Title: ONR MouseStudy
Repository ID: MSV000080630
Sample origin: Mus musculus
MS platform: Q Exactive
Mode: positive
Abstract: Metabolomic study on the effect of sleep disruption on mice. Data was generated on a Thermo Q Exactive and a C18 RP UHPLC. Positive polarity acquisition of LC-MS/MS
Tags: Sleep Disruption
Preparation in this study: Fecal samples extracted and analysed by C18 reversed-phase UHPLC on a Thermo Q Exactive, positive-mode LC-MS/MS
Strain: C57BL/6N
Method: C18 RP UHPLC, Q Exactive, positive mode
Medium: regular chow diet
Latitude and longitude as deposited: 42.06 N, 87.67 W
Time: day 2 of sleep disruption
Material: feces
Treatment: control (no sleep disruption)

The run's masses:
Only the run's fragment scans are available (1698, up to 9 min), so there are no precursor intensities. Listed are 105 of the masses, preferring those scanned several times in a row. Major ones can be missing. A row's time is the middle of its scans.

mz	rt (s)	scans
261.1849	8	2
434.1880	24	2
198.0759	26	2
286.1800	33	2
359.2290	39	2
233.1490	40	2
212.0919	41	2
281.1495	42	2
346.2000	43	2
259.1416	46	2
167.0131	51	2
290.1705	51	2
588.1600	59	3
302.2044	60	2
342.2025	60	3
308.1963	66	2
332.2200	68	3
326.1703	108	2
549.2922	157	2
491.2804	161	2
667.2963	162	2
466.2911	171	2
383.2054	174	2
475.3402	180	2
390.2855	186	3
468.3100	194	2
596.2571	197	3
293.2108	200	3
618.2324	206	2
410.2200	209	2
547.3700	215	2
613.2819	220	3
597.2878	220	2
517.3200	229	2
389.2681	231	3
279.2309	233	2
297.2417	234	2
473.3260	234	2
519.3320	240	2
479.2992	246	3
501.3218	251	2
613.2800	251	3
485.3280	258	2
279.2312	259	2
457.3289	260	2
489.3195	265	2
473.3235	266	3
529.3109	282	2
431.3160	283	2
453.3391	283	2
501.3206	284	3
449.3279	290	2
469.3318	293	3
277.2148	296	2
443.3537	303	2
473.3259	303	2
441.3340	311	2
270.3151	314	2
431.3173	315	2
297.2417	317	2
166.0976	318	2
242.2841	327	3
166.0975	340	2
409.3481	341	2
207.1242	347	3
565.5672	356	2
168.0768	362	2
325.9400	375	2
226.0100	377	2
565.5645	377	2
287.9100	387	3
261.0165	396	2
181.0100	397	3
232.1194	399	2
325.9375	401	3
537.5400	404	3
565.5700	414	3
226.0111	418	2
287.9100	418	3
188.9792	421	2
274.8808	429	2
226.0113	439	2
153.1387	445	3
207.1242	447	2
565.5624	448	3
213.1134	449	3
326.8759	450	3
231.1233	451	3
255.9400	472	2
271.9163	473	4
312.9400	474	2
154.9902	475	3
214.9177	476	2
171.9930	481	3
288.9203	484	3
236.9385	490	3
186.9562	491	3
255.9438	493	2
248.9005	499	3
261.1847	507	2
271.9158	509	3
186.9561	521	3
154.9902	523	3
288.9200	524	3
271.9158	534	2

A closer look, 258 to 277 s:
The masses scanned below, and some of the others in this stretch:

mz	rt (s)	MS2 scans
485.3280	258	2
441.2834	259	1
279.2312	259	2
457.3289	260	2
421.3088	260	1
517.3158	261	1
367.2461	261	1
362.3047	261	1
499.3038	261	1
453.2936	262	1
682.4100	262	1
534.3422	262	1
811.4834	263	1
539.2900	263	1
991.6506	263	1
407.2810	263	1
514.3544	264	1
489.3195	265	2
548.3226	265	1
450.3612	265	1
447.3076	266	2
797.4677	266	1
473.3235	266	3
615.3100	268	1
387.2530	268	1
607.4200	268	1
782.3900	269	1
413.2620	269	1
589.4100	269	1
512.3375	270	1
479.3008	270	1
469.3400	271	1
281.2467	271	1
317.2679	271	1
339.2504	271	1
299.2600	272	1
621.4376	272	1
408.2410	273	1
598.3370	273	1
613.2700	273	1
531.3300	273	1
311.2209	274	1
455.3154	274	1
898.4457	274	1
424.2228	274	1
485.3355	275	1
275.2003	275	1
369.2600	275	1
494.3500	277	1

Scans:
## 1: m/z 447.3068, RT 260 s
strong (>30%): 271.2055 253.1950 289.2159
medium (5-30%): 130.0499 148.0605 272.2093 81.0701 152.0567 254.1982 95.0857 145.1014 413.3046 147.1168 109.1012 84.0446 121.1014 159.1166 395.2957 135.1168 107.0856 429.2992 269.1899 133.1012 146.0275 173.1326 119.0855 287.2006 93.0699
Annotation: Ion C27H43O5+, likely [M+H]+ of C27H42O5; structure open.
Assigned peaks:
  429.2992 = C27H41O4+ loss of H2O
  289.2159 = C19H29O2+
  287.2006 = C19H27O2+
  271.2055 = C19H27O+
  269.1899 = C19H25O+
  253.1950 = C19H25+
  173.1326 = C13H17+
  159.1166 = C12H15+
  147.1168 = C11H15+
  145.1014 = C11H13+
  135.1168 = C10H15+
  133.1012 = C10H13+
  119.0855 = C9H11+
  109.1012 = C8H13+
  107.0856 = C8H11+
  95.0857 = C7H11+
  93.0699 = C7H9+
  81.0701 = C6H9+

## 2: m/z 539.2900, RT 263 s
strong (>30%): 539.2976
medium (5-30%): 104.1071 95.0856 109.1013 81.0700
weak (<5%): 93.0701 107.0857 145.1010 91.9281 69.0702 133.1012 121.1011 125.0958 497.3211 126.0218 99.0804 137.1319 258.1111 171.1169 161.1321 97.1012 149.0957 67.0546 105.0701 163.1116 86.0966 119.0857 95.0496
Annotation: Low-mass fragments fit 171.1169 C13H15+, 145.1010 C11H13+, 133.1012 C10H13+, 119.0857 C9H11+, 109.1013 C8H13+, 107.0857 C8H11+, 105.0701 C8H9+, 104.1071 C5H14NO+, 97.1012 C7H13+, 95.0856 C7H11+, 93.0701 C7H9+, 86.0966 C5H12N+, 81.0700 C6H9+, 69.0702 C5H9+, 67.0546 C5H7+. Commonly read as 104.1071 (choline), though other structures fit.

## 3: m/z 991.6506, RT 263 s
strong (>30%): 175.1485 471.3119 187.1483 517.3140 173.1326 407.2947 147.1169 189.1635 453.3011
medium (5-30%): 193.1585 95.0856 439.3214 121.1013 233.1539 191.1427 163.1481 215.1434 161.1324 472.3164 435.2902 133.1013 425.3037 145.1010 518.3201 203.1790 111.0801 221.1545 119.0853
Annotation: Low-mass fragments fit 173.1326 C13H17+, 163.1481 C12H19+, 161.1324 C12H17+, 147.1169 C11H15+, 145.1010 C11H13+, 133.1013 C10H13+, 119.0853 C9H11+, 95.0856 C7H11+.

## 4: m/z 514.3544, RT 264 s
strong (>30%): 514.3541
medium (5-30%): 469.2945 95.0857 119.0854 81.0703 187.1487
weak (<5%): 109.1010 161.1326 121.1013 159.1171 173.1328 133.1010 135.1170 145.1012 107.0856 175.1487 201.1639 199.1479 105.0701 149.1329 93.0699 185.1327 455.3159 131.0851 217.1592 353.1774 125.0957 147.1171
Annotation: Formula candidates: C28H52NO5S+, score 0.37; C31H48NO5+, score 0.22. Losses from the precursor: C2H7N to 469.2945. Low-mass fragments fit 173.1328 C13H17+, 161.1326 C12H17+, 159.1171 C12H15+, 149.1329 C11H17+, 147.1171 C11H15+, 145.1012 C11H13+, 135.1170 C10H15+, 133.1010 C10H13+, 119.0854 C9H11+, 109.1010 C8H13+, 107.0856 C8H11+, 105.0701 C8H9+, 95.0857 C7H11+, 93.0699 C7H9+, 81.0703 C6H9+.

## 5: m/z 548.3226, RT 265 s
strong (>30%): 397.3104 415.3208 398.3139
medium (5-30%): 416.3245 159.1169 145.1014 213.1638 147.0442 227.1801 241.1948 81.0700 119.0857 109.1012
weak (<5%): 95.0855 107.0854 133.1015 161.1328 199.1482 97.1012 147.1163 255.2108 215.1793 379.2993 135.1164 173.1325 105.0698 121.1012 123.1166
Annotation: Ion C27H50NO8S+, likely [M+NH4]+ of C27H46O8S; structure open.
Structure candidates for C27H46O8S [M+NH4]+, most likely first:
  CC(CCCC(C)C1CCC2C3C(O)CC4CC(OS(=O)(=O)O)CCC4(C)C3CC(O)C12C)C(=O)O (in silico), p=0.10
  none of these, p=0.90
Assigned peaks:
  415.3208 = C24H47O3S+
  397.3104 = C24H45O2S+
  255.2108 = C19H27+
  241.1948 = C18H25+
  227.1801 = C17H23+
  215.1793 = C16H23+
  213.1638 = C16H21+
  199.1482 = C15H19+
  161.1328 = C12H17+
  159.1169 = C12H15+
  147.1163 = C11H15+
  147.0442 = C9H7O2+
  145.1014 = C11H13+
  133.1015 = C10H13+
  119.0857 = C9H11+
  109.1012 = C8H13+
  107.0854 = C8H11+
  97.1012 = C7H13+
  95.0855 = C7H11+
  81.0700 = C6H9+

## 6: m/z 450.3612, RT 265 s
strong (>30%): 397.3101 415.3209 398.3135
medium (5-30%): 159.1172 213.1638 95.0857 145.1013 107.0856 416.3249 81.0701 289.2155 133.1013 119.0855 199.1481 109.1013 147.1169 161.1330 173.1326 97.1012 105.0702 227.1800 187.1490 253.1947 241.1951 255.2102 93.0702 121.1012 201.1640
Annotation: Ion C27H48NO4+, likely [M+NH4]+ of C27H44O4; structure open.
Structure candidates for C27H44O4 [M+NH4]+, most likely first:
  3beta,7alpha-Dihydroxy-5-cholestenoate, CC(CCCC(C)C1CCC2C3C(O)C=C4CC(O)CCC4(C)C3CCC12C)C(=O)O, p=0.17
  CC(CCCC(C)C1CCC2C3=CCC4CC(O)CCC4(C)C3CC(O)C21C)C(=O)O (in silico), p=0.03
  none of these, p=0.80
Assigned peaks:
  415.3209 = C27H43O3+ loss of H2O + NH3
  397.3101 = C27H41O2+ loss of 2 H2O + NH3
  289.2155 = C19H29O2+
  241.1951 = C18H25+
  227.1800 = C17H23+
  213.1638 = C16H21+
  201.1640 = C15H21+
  199.1481 = C15H19+
  187.1490 = C14H19+
  173.1326 = C13H17+
  161.1330 = C12H17+
  159.1172 = C12H15+
  147.1169 = C11H15+
  145.1013 = C11H13+
  133.1013 = C10H13+
  119.0855 = C9H11+
  109.1013 = C8H13+
  107.0856 = C8H11+
  105.0702 = C8H9+
  97.1012 = C7H13+
  95.0857 = C7H11+
  93.0702 = C7H9+
  81.0701 = C6H9+

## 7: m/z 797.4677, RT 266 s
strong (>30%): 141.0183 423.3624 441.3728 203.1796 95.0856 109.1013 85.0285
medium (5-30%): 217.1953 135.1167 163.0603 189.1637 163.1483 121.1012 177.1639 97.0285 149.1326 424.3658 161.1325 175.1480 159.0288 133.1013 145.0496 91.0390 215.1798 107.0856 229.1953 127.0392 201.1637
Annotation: Tentatively Soyasaponin III, CC1(C)CC(O)C2(C)CCC3(C)C(=CCC4C5(C)CCC(OC6OC(C(=O)O)C(O)C(O)C6OC6OC(CO)C(O)C(O)C6O)C(C)(CO)C5CCC43C)C2C1 or a related isomer (C42H68O14, [M+H]+).
Structure candidates for C42H68O14 [M+H]+, most likely first:
  Soyasaponin III, CC1(C)CC(O)C2(C)CCC3(C)C(=CCC4C5(C)CCC(OC6OC(C(=O)O)C(O)C(O)C6OC6OC(CO)C(O)C(O)C6O)C(C)(CO)C5CCC43C)C2C1, p=0.29
  none of these, p=0.71
Assigned peaks:
  441.3728 = C30H49O2+
  423.3624 = C30H47O+
  229.1953 = C17H25+
  217.1953 = C16H25+
  215.1798 = C16H23+
  203.1796 = C15H23+
  201.1637 = C15H21+
  189.1637 = C14H21+
  177.1639 = C13H21+
  175.1480 = C13H19+
  163.1483 = C12H19+
  163.0603 = C6H11O5+
  161.1325 = C12H17+
  159.0288 = C6H7O5+
  149.1326 = C11H17+
  145.0496 = C6H9O4+
  141.0183 = C6H5O4+
  135.1167 = C10H15+
  133.1013 = C10H13+
  127.0392 = C6H7O3+
  109.1013 = C8H13+
  107.0856 = C8H11+
  97.0285 = C5H5O2+
  95.0856 = C7H11+
  91.0390 = C3H7O3+
  85.0285 = C4H5O2+

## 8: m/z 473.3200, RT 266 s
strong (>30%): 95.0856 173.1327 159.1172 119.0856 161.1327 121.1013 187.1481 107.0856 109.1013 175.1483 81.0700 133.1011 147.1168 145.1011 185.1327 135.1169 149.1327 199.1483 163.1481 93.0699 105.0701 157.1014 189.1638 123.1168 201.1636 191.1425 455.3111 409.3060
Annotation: Likely trihydroxycholestanoic acid, CC(CCCC(C)C1CCC2C3C(O)CC4CC(O)CCC4(C)C3CC(O)C12C)C(=O)O (C27H46O5, [M+Na]+). Likely class: Steroids and steroid derivatives. Another ion of the same compound would help confirm this.
Assigned peaks:
  455.3111 = C27H44NaO4+ loss of H2O
  409.3060 = C26H42NaO2+ loss of CH2O2 + H2O
  201.1636 = C15H21+
  199.1483 = C15H19+
  191.1425 = C13H19O+
  189.1638 = C14H21+
  187.1481 = C14H19+
  185.1327 = C14H17+
  175.1483 = C13H19+
  173.1327 = C13H17+
  163.1481 = C12H19+
  161.1327 = C12H17+
  159.1172 = C12H15+
  157.1014 = C12H13+
  149.1327 = C11H17+
  147.1168 = C11H15+
  145.1011 = C11H13+
  135.1169 = C10H15+
  133.1011 = C10H13+
  123.1168 = C9H15+
  119.0856 = C9H11+
  109.1013 = C8H13+
  107.0856 = C8H11+
  105.0701 = C8H9+
  95.0856 = C7H11+
  93.0699 = C7H9+
  81.0700 = C6H9+

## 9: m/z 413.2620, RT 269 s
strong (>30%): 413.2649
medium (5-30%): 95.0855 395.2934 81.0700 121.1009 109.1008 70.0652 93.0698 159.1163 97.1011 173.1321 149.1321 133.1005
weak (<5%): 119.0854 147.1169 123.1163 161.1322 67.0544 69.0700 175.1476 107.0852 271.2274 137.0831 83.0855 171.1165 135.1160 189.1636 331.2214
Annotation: Low-mass fragments fit 161.1322 C12H17+, 147.1169 C11H15+, 119.0854 C9H11+, 97.1011 C7H13+, 95.0855 C7H11+, 93.0698 C7H9+, 83.0855 C6H11+, 81.0700 C6H9+, 70.0652 C4H8N+, 69.0700 C5H9+, 67.0544 C5H7+. Commonly read as 70.0652 (proline immonium), though other structures fit.

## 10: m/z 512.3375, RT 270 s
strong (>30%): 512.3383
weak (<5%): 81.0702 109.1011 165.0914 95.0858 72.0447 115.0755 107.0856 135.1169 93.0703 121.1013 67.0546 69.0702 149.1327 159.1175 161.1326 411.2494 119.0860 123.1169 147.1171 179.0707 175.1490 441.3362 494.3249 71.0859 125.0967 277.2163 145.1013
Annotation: Tentative composition C28H50NO5S+. The call may need more than this one scan.
Assigned peaks:
  512.3383 = C28H50NO5S+ precursor
  441.3362 = C26H49O3S+ loss of C2HNO2
  277.2163 = C18H29O2+
  179.0707 = C10H11O3+
  175.1490 = C13H19+
  165.0914 = C10H13O2+
  161.1326 = C12H17+
  159.1175 = C12H15+
  149.1327 = C11H17+
  147.1171 = C11H15+
  145.1013 = C11H13+
  135.1169 = C10H15+
  125.0967 = C8H13O+
  123.1169 = C9H15+
  119.0860 = C9H11+
  115.0755 = C6H11O2+
  109.1011 = C8H13+
  107.0856 = C8H11+
  95.0858 = C7H11+
  93.0703 = C7H9+
  81.0702 = C6H9+
  72.0447 = C3H6NO+
  71.0859 = C5H11+
  69.0702 = C5H9+
  67.0546 = C5H7+

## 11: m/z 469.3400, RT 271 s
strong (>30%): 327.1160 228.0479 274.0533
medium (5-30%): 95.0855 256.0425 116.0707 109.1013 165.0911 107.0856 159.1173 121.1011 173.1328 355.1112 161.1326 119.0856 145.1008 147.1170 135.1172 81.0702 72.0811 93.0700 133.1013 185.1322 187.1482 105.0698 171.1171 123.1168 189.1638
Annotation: Low-mass fragments fit 173.1328 C13H17+, 171.1171 C13H15+, 161.1326 C12H17+, 159.1173 C12H15+, 147.1170 C11H15+, 135.1172 C10H15+, 133.1013 C10H13+, 123.1168 C9H15+, 119.0856 C9H11+, 116.0707 C5H10NO2+, 109.1013 C8H13+, 107.0856 C8H11+, 105.0698 C8H9+, 95.0855 C7H11+, 93.0700 C7H9+, 81.0702 C6H9+, 72.0811 C4H10N+.

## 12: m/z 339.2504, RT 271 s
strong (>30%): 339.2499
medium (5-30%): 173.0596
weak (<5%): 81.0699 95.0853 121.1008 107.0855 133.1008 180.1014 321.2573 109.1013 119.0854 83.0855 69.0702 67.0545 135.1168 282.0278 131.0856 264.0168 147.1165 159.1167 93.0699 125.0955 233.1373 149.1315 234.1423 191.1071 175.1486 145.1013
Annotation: Ion C18H36NaO4+, likely [M+Na]+ of C18H36O4; structure open. Another ion of the same compound would help confirm this.
Assigned peaks:
  339.2499 = C18H36NaO4+ precursor
  175.1486 = C13H19+
  159.1167 = C12H15+
  149.1315 = C11H17+
  147.1165 = C11H15+
  145.1013 = C11H13+
  135.1168 = C10H15+
  133.1008 = C10H13+
  131.0856 = C10H11+
  125.0955 = C8H13O+
  119.0854 = C9H11+
  109.1013 = C8H13+
  107.0855 = C8H11+
  95.0853 = C7H11+
  93.0699 = C7H9+
  83.0855 = C6H11+
  81.0699 = C6H9+
  69.0702 = C5H9+
  67.0545 = C5H7+

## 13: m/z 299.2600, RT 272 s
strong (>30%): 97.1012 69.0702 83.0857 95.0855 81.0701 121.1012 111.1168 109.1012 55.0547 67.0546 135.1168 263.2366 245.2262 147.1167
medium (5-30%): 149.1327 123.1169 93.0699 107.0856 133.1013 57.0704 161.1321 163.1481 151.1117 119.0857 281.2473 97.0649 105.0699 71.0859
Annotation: Tentative composition C18H35O3+. A better scan would help confirm this.
Assigned peaks:
  281.2473 = C18H33O2+ loss of H2O
  263.2366 = C18H31O+ loss of 2 H2O
  245.2262 = C18H29+ loss of 3 H2O
  163.1481 = C12H19+
  161.1321 = C12H17+
  151.1117 = C10H15O+
  149.1327 = C11H17+
  147.1167 = C11H15+
  135.1168 = C10H15+
  133.1013 = C10H13+
  123.1169 = C9H15+
  119.0857 = C9H11+
  111.1168 = C8H15+
  109.1012 = C8H13+
  107.0856 = C8H11+
  105.0699 = C8H9+
  97.1012 = C7H13+
  97.0649 = C6H9O+
  95.0855 = C7H11+
  93.0699 = C7H9+
  83.0857 = C6H11+
  81.0701 = C6H9+
  71.0859 = C5H11+
  69.0702 = C5H9+
  67.0546 = C5H7+
  57.0704 = C4H9+
  55.0547 = C4H7+

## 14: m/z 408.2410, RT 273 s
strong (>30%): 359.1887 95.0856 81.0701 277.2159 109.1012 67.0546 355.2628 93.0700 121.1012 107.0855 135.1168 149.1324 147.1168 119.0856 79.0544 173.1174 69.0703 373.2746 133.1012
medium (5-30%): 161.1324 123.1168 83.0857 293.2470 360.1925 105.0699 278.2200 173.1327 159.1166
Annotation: Ion C19H38NO6S+, likely [M+NH4]+ of C19H34O6S; structure open.
Assigned peaks:
  359.1887 = C18H31O5S+
  277.2159 = C18H29O2+
  173.1327 = C13H17+
  173.1174 = C9H17O3+
  161.1324 = C12H17+
  159.1166 = C12H15+
  149.1324 = C11H17+
  147.1168 = C11H15+
  135.1168 = C10H15+
  133.1012 = C10H13+
  123.1168 = C9H15+
  119.0856 = C9H11+
  109.1012 = C8H13+
  107.0855 = C8H11+
  105.0699 = C8H9+
  95.0856 = C7H11+
  93.0700 = C7H9+
  83.0857 = C6H11+
  81.0701 = C6H9+
  79.0544 = C6H7+
  69.0703 = C5H9+
  67.0546 = C5H7+

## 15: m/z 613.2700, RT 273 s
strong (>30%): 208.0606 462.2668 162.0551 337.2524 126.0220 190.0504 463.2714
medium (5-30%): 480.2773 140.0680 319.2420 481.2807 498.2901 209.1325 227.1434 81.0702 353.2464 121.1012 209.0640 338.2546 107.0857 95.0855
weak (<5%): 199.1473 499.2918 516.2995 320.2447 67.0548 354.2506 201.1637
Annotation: Low-mass fragments fit 107.0857 C8H11+, 95.0855 C7H11+, 81.0702 C6H9+.

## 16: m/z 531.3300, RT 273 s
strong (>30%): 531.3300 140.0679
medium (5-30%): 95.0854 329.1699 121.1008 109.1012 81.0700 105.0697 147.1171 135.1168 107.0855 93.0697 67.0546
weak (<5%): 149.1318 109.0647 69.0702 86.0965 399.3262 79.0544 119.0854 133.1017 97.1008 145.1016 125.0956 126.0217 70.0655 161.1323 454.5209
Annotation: Low-mass fragments fit 161.1323 C12H17+, 147.1171 C11H15+, 145.1016 C11H13+, 135.1168 C10H15+, 133.1017 C10H13+, 119.0854 C9H11+, 109.1012 C8H13+, 107.0855 C8H11+, 105.0697 C8H9+, 97.1008 C7H13+, 95.0854 C7H11+, 93.0697 C7H9+, 86.0965 C5H12N+, 81.0700 C6H9+, 79.0544 C6H7+, 70.0655 C4H8N+, 69.0702 C5H9+, 67.0546 C5H7+.

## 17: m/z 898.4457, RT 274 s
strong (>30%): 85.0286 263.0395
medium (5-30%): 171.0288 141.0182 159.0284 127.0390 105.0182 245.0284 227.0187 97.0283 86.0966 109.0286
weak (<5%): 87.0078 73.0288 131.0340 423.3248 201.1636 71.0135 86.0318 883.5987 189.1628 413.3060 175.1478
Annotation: Low-mass fragments fit 105.0182 C3H5O4+, 86.0966 C5H12N+, 85.0286 C4H5O2+.

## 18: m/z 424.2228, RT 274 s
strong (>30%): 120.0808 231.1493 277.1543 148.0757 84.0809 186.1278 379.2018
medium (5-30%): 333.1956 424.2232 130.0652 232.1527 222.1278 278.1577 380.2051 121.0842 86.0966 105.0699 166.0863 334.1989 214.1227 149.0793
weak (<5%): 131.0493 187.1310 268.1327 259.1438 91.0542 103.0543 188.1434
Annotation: Ion C24H30N3O4+, likely [M+H]+ of C24H29N3O4; structure open.
Assigned peaks:
  424.2232 = C24H30N3O4+ precursor
  379.2018 = C23H27N2O3+ loss of CH3NO
  333.1956 = C22H25N2O+ loss of C2H5NO3
  277.1543 = C15H21N2O3+
  231.1493 = C14H19N2O+
  222.1278 = C16H16N+
  214.1227 = C14H16NO+
  186.1278 = C13H16N+
  166.0863 = C9H12NO2+
  148.0757 = C9H10NO+
  131.0493 = C9H7O+
  130.0652 = C9H8N+
  120.0808 = C8H10N+
  105.0699 = C8H9+
  86.0966 = C5H12N+
  84.0809 = C5H10N+

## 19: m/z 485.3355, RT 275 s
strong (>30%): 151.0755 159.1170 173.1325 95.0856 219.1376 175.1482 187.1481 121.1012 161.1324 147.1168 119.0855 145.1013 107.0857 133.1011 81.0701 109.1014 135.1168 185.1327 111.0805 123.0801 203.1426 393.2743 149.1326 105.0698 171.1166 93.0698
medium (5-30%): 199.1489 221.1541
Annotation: Formula candidates: C29H45N2O4+, score 0.14. Low-mass fragments fit 173.1325 C13H17+, 161.1324 C12H17+, 159.1170 C12H15+, 149.1326 C11H17+, 147.1168 C11H15+, 145.1013 C11H13+, 135.1168 C10H15+, 133.1011 C10H13+, 119.0855 C9H11+, 109.1014 C8H13+, 107.0857 C8H11+, 105.0698 C8H9+, 95.0856 C7H11+, 93.0698 C7H9+, 81.0701 C6H9+.

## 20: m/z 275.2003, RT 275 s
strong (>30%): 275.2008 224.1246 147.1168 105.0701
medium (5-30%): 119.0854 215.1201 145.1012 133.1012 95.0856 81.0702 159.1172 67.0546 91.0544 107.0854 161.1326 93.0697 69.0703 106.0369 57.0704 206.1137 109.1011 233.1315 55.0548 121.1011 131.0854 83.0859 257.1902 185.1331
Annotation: Composition C18H27O2+; not identified further.
Assigned peaks:
  275.2008 = C18H27O2+ precursor
  257.1902 = C18H25O+ loss of H2O
  185.1331 = C14H17+ loss of C4H10O2
  161.1326 = C12H17+
  159.1172 = C12H15+
  147.1168 = C11H15+
  145.1012 = C11H13+
  133.1012 = C10H13+
  131.0854 = C10H11+
  119.0854 = C9H11+
  109.1011 = C8H13+
  107.0854 = C8H11+
  105.0701 = C8H9+
  95.0856 = C7H11+
  93.0697 = C7H9+
  91.0544 = C7H7+
  83.0859 = C6H11+
  81.0702 = C6H9+
  69.0703 = C5H9+
  67.0546 = C5H7+
  57.0704 = C4H9+
  55.0548 = C4H7+

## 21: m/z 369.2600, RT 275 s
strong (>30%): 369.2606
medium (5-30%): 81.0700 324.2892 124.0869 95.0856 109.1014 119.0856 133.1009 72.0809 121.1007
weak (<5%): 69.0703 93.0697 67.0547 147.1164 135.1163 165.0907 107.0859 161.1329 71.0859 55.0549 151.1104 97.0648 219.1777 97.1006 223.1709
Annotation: Tentative composition C19H38NaO5+. A better scan would help confirm this.
Assigned peaks:
  369.2606 = C19H38NaO5+ precursor
  165.0907 = C10H13O2+
  161.1329 = C12H17+
  151.1104 = C8H16NaO+
  147.1164 = C11H15+
  135.1163 = C10H15+
  133.1009 = C10H13+
  119.0856 = C9H11+
  109.1014 = C8H13+
  107.0859 = C8H11+
  97.1006 = C7H13+
  97.0648 = C6H9O+
  95.0856 = C7H11+
  93.0697 = C7H9+
  81.0700 = C6H9+
  71.0859 = C5H11+
  69.0703 = C5H9+
  67.0547 = C5H7+
  55.0549 = C4H7+

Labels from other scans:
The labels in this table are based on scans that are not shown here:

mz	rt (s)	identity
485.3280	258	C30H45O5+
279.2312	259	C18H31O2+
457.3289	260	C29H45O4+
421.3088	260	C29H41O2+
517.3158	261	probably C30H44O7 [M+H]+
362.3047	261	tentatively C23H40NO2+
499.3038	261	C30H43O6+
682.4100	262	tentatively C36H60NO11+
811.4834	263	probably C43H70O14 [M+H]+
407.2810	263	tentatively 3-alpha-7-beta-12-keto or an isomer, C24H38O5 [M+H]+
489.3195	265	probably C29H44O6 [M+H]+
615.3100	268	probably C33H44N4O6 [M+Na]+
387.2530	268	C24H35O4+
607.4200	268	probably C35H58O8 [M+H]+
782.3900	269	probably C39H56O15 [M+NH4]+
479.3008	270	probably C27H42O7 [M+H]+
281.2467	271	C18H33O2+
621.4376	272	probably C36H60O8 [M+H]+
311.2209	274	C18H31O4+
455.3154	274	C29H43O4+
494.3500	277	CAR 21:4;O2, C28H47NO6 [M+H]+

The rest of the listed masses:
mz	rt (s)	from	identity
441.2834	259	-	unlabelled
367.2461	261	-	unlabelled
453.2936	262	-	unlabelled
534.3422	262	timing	probably [M+NH4]+ of the molecule that gives 517.3158 (C30H44O7)
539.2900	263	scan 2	unlabelled
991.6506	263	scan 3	unlabelled
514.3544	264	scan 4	unlabelled
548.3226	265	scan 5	probably C27H46O8S [M+NH4]+
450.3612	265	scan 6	probably C27H44O4 [M+NH4]+
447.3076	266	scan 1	probably C27H42O5 [M+H]+
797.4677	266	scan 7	tentatively Soyasaponin III or an isomer, C42H68O14 [M+H]+
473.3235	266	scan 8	likely trihydroxycholestanoic acid, C27H46O5 [M+Na]+
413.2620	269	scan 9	unlabelled
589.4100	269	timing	probably [M+H-H2O]+ of the molecule that gives 607.4200 (C35H58O8)
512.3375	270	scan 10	tentatively C28H50NO5S+
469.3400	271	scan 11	unlabelled
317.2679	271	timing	probably [M+H]+ of the molecule that gives 339.2504 (C18H36O4)
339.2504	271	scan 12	probably C18H36O4 [M+Na]+
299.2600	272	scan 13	tentatively C18H35O3+
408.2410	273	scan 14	probably C19H34O6S [M+NH4]+
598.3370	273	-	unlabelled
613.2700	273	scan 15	unlabelled
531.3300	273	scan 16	unlabelled
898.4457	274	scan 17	unlabelled
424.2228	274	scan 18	probably C24H29N3O4 [M+H]+
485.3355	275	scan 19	unlabelled
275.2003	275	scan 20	C18H27O2+
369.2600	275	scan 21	tentatively C19H38NaO5+

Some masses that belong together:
- At 261 s, 2 masses probably come from one molecule, C30H44O7: 517.3158 [M+H]+ and 534.3422 [M+NH4]+.
- At 268 s, 2 masses probably come from one molecule, C35H58O8: 607.4200 [M+H]+ and 589.4100 [M+H-H2O]+.
- At 271 s, 2 masses probably come from one molecule, C18H36O4: 339.2504 [M+Na]+ and 317.2679 [M+H]+.